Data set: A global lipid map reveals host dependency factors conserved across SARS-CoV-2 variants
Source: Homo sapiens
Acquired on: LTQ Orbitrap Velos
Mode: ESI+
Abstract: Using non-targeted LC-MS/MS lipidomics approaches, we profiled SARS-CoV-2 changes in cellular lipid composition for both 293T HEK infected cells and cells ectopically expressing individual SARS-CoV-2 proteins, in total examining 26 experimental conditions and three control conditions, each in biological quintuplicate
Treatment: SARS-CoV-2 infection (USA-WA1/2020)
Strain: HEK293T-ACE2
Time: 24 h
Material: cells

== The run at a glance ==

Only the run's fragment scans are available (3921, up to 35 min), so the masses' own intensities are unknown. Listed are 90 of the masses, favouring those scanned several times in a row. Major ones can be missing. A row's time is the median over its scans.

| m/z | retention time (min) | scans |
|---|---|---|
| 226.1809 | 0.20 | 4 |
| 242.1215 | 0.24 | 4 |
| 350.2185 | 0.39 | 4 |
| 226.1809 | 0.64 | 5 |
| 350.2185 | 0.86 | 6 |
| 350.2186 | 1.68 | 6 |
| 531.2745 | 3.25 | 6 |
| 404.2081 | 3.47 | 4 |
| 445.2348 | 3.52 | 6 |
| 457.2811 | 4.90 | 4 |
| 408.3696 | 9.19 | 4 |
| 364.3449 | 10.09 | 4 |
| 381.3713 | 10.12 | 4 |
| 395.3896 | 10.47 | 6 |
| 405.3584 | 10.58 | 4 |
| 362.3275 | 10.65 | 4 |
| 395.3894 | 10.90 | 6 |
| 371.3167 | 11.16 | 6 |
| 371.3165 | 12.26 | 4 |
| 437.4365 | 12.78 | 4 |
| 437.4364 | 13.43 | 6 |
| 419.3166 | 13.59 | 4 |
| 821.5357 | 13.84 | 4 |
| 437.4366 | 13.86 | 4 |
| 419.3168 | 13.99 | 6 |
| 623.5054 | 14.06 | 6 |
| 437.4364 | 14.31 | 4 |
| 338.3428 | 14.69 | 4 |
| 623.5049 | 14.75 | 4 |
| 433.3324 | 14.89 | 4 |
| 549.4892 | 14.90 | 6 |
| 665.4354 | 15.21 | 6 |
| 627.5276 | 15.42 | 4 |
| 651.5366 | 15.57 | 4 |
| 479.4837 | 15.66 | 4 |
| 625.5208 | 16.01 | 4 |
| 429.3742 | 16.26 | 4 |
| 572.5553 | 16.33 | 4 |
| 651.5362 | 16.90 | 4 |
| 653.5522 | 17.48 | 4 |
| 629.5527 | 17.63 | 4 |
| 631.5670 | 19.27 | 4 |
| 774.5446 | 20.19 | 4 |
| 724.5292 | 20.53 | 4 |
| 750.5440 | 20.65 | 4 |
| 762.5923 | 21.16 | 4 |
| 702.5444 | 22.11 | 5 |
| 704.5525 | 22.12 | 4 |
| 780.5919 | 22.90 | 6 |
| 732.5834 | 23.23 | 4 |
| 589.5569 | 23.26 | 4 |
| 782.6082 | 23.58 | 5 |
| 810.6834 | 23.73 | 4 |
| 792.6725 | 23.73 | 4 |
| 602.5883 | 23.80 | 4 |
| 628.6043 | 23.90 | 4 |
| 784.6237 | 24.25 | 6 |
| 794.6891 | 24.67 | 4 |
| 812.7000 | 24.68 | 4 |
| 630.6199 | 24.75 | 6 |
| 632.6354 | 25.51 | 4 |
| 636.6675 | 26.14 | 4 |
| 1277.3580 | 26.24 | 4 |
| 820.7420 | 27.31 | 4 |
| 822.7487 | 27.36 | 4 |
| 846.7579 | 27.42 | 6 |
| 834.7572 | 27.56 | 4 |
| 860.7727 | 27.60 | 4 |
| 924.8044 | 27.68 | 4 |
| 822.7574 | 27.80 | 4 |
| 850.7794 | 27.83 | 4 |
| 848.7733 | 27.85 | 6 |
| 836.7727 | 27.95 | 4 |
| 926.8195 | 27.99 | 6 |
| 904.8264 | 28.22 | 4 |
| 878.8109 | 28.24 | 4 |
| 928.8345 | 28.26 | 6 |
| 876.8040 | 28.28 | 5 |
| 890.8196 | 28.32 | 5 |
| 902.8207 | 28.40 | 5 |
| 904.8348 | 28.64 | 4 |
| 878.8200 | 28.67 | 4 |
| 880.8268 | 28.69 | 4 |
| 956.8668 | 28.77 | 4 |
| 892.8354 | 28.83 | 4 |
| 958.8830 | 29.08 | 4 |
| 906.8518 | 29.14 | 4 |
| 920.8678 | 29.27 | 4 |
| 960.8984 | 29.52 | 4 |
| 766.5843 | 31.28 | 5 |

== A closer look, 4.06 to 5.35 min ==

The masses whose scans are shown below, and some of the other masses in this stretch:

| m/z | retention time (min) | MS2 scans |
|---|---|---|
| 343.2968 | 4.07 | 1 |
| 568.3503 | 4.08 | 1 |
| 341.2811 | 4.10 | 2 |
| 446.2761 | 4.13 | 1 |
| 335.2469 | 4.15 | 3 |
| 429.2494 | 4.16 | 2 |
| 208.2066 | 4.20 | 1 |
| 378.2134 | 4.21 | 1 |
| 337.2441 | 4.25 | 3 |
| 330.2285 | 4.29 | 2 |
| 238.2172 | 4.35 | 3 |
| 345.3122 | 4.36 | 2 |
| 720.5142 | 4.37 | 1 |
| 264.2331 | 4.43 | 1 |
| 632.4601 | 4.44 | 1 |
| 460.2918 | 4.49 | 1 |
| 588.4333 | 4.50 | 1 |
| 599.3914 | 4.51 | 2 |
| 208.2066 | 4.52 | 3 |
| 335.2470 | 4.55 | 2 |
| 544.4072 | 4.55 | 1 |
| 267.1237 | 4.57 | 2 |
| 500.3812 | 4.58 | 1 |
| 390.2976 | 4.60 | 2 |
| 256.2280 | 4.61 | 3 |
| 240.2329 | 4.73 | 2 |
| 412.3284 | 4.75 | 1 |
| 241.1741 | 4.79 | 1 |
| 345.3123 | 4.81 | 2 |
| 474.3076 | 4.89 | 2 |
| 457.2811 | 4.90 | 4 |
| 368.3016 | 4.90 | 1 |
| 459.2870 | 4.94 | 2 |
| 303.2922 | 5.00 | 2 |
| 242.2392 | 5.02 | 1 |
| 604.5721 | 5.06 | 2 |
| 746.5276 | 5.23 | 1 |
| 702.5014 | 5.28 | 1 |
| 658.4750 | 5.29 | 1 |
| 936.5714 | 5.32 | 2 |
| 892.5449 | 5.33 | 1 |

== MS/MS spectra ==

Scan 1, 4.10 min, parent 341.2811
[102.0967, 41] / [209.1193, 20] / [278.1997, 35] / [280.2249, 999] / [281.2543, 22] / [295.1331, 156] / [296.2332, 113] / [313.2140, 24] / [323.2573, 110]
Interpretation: Ion formula C19H37N2O3+; adduct and structure open. This scan alone may not settle the call.

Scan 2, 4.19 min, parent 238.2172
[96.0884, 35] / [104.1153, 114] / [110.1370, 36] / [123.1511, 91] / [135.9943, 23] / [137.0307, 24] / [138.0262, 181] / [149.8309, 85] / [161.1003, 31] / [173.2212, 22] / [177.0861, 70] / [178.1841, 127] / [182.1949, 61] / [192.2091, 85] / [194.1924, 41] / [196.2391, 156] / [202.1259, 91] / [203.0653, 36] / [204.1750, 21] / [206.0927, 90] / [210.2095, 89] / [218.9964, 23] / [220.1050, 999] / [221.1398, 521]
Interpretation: Tentative composition C15H28NO+. This ion alone may not settle the call. Some main peaks are unassigned, so the spectrum may be mixed.

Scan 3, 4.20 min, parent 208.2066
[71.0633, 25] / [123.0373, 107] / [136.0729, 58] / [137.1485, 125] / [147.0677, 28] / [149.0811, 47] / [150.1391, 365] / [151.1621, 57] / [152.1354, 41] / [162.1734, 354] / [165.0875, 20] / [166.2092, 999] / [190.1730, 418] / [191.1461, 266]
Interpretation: Tentative composition C14H26N+. Some main peaks are unassigned, so the spectrum may be mixed.

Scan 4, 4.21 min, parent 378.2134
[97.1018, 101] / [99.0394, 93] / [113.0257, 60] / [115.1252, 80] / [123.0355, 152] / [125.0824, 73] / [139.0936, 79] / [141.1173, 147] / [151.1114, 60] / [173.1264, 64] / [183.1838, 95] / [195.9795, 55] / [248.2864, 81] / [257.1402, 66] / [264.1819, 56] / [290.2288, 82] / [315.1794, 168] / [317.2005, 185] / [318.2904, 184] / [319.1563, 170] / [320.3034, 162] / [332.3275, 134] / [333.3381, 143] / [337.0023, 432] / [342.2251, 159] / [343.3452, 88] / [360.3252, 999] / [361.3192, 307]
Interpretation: Fragments with one fitting formula: 125.0824 C5H9N4+, 97.1018 C7H13+. No formula scored well. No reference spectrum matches.

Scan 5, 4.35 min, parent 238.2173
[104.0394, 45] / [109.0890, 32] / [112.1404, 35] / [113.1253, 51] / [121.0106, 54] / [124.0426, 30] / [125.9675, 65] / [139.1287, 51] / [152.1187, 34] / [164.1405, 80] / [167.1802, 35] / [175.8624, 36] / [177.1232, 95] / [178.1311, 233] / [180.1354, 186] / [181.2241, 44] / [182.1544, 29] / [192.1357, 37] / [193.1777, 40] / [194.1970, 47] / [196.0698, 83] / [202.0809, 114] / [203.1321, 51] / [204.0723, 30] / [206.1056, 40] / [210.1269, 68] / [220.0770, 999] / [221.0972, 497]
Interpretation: Tentative composition C15H28NO+. This scan alone may not settle the call. Some main peaks are unassigned, so the spectrum may be mixed.

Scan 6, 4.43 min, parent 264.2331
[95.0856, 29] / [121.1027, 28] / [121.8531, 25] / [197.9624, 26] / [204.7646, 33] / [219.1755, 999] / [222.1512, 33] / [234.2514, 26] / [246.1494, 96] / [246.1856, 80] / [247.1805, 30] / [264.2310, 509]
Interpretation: Losses from the precursor: C2H7N to 219.1755. Formula candidates: C17H30NO+ 0.75. The first would be C17H29NO as [M+H]+. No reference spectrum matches.

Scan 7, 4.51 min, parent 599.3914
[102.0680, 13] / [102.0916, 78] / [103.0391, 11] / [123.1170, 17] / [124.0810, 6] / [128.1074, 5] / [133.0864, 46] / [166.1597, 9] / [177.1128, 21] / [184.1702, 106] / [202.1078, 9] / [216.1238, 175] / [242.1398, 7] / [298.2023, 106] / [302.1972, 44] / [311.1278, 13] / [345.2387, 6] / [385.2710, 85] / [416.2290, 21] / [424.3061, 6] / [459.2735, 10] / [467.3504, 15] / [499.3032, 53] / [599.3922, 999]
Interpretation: Formula candidates: C31H55N2O9+ 0.58. Under C31H55N2O9+: fragments: 499.3032 C25H43N2O8+, 467.3504 C26H47N2O5+, 459.2735 C22H39N2O8+, 416.2290 C20H34NO8+, 385.2710 C20H37N2O5+, 311.1278 C19H19O4+, 302.1972 C15H28NO5+, 298.2023 C16H28NO4+, 216.1238 C10H18NO4+, 202.1078 C9H16NO4+, 184.1702 C11H22NO+, 166.1597 C11H20N+, 123.1170 C9H15+, 103.0391 C4H7O3+, 102.0916 C5H12NO+. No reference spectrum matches.

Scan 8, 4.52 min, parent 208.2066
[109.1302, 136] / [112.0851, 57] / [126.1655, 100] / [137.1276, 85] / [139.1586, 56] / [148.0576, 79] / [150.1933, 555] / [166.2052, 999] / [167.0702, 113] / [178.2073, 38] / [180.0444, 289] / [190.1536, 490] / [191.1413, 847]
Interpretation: Tentative composition C14H26N+. Some main peaks are unassigned, so the spectrum may be mixed.

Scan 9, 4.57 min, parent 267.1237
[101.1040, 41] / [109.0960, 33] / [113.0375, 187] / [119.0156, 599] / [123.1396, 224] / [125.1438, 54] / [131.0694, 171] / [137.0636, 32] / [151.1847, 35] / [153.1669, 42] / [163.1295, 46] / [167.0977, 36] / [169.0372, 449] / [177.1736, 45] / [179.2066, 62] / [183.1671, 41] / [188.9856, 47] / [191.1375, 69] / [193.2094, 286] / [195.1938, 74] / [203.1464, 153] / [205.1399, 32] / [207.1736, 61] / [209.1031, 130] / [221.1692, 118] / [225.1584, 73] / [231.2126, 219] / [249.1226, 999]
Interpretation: Ion formula C14H19O5+; adduct and structure open. This scan alone may not settle the call. Some main peaks are unassigned, so the spectrum may be mixed.

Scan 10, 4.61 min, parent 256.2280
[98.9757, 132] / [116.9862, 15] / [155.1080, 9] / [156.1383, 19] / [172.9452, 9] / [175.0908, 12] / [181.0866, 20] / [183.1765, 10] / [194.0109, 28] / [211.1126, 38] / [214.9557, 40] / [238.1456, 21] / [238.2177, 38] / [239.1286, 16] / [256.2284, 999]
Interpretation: Ion formula C15H30NO2+; adduct and structure open. This scan alone may not settle the call.

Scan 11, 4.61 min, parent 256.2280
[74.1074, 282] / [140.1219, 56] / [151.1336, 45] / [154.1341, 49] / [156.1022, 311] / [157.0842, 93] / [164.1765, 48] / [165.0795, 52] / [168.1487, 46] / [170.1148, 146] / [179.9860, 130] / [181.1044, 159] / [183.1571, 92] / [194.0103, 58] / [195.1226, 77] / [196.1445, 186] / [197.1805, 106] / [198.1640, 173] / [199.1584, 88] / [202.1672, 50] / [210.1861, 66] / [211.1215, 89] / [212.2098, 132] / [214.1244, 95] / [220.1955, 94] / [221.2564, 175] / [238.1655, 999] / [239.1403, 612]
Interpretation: Tentative composition C15H30NO2+. Some main peaks are unassigned, so the spectrum may be mixed.

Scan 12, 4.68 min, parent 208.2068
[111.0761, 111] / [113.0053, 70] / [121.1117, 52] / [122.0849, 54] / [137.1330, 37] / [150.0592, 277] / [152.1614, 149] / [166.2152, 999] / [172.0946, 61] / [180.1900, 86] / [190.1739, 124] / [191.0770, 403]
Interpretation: Tentative composition C14H26N+. This scan alone may not settle the call. Some main peaks are unassigned, so the spectrum may be mixed.

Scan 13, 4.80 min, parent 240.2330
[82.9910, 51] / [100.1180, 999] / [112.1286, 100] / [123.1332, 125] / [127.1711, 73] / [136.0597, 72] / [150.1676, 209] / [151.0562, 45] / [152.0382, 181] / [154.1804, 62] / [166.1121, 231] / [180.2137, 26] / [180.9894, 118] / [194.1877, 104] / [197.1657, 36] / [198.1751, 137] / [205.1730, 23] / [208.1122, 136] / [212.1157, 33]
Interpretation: Tentative composition C15H30NO+. This scan alone may not settle the call. Some main peaks are unassigned, so the spectrum may be mixed.

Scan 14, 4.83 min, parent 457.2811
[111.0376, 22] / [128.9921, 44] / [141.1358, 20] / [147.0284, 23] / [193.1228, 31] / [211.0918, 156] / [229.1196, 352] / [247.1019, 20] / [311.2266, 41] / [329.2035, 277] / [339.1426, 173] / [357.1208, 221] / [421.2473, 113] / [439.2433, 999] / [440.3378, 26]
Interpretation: Tentative composition C24H41O8+. This scan alone may not settle the call. Some main peaks are unassigned, so the spectrum may be mixed.

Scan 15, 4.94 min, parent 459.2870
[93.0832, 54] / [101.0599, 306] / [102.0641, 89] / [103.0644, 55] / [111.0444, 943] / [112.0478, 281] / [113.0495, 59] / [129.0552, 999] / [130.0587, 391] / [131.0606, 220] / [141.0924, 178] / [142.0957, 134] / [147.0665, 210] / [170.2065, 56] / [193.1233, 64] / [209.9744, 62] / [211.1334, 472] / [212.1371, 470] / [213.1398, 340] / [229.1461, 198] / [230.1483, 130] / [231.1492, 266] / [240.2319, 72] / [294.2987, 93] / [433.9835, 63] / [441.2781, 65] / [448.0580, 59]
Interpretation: Tentative composition C24H41O8+. What was isolated is the M+2 isotope of that ion.

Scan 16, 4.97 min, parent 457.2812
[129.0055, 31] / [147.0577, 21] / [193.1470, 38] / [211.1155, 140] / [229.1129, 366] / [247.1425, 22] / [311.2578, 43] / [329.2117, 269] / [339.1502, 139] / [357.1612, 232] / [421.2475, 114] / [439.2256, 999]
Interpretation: Tentative composition C24H41O8+. This scan alone may not settle the call. Some main peaks are unassigned, so the spectrum may be mixed.

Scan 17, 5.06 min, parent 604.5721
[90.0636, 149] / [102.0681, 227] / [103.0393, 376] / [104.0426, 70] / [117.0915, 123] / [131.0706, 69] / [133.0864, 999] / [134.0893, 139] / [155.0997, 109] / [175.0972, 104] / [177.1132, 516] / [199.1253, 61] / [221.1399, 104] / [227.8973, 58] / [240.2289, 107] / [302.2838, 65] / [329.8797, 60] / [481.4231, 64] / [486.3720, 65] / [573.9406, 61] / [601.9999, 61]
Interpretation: Fragments with one fitting formula: 133.0864 C6H13O3+, 131.0706 C6H11O3+, 117.0915 C6H13O2+, 103.0393 C4H7O3+. No formula scored well. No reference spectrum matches.

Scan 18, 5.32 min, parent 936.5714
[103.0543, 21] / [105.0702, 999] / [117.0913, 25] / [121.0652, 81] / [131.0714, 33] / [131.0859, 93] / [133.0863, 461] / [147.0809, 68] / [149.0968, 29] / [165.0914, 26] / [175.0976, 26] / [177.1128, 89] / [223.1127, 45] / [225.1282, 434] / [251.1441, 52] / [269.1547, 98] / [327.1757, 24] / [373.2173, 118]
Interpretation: Fragments with one fitting formula: 133.0863 C6H13O3+, 131.0859 C10H11+, 121.0652 C8H9O+, 105.0702 C8H9+. No formula scored well. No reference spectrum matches.

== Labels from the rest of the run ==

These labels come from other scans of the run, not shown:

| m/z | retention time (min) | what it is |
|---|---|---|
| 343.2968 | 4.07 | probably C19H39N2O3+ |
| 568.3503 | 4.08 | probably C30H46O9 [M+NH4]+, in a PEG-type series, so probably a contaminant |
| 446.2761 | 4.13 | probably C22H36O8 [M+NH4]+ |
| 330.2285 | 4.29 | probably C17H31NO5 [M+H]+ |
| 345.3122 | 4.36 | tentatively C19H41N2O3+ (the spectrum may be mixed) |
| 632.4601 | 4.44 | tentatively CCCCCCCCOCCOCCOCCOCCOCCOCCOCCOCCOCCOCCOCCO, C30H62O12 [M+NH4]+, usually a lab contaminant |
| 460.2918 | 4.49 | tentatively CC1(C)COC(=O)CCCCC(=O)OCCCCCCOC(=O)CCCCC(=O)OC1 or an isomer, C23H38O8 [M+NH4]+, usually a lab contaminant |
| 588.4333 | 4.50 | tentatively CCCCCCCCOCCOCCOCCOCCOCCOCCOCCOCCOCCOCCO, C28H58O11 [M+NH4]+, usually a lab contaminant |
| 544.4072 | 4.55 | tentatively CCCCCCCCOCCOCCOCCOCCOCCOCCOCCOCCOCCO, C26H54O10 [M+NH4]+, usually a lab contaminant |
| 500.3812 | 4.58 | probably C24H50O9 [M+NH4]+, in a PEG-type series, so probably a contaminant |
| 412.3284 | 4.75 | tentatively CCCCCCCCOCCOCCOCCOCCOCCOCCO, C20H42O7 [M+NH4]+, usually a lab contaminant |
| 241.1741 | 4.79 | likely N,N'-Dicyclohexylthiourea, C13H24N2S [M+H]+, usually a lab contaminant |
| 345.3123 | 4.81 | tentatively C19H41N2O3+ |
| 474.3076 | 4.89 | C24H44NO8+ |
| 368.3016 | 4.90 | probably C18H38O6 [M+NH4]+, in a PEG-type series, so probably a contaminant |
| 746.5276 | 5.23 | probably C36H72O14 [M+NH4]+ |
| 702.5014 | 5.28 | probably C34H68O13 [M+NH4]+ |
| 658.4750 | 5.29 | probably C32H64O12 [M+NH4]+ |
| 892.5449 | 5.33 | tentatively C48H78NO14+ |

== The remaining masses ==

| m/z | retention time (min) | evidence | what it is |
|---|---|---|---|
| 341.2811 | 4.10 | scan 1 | probably C19H37N2O3+ |
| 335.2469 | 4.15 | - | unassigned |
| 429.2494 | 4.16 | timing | probably [M+H]+ of the molecule that gives 446.2761 (C22H36O8) |
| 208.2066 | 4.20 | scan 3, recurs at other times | tentatively C14H26N+ (the spectrum may be mixed) (perhaps background, or a peak's tail) |
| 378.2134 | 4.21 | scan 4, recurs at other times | unassigned (perhaps background, or a peak's tail) |
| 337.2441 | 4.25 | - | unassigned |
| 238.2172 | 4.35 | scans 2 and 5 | tentatively C15H28NO+ (the spectrum may be mixed) |
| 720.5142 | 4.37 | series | probably an ethoxylated polymer, one of a series 44.026 Da apart in neutral mass |
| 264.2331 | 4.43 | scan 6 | unassigned |
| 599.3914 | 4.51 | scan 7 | unassigned |
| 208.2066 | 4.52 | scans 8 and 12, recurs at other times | tentatively C14H26N+ (the spectrum may be mixed) (perhaps background, or a peak's tail) |
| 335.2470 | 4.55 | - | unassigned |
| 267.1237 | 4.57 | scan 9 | probably C14H19O5+ (the spectrum may be mixed) |
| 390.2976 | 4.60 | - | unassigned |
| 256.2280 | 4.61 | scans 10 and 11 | probably C15H30NO2+ |
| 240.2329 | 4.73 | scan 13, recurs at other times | tentatively C15H30NO+ (the spectrum may be mixed) (perhaps background, or a peak's tail) |
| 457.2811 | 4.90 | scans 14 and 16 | tentatively C24H41O8+ (the spectrum may be mixed) |
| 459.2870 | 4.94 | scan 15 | perhaps an isotope peak of C24H41O8+ |
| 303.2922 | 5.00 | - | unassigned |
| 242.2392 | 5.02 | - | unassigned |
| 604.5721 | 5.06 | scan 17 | unassigned |
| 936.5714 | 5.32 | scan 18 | unassigned |

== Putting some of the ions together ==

- At 4.13 min, 2 masses probably come from one molecule, C22H36O8: 446.2761 [M+NH4]+ and 429.2494 [M+H]+.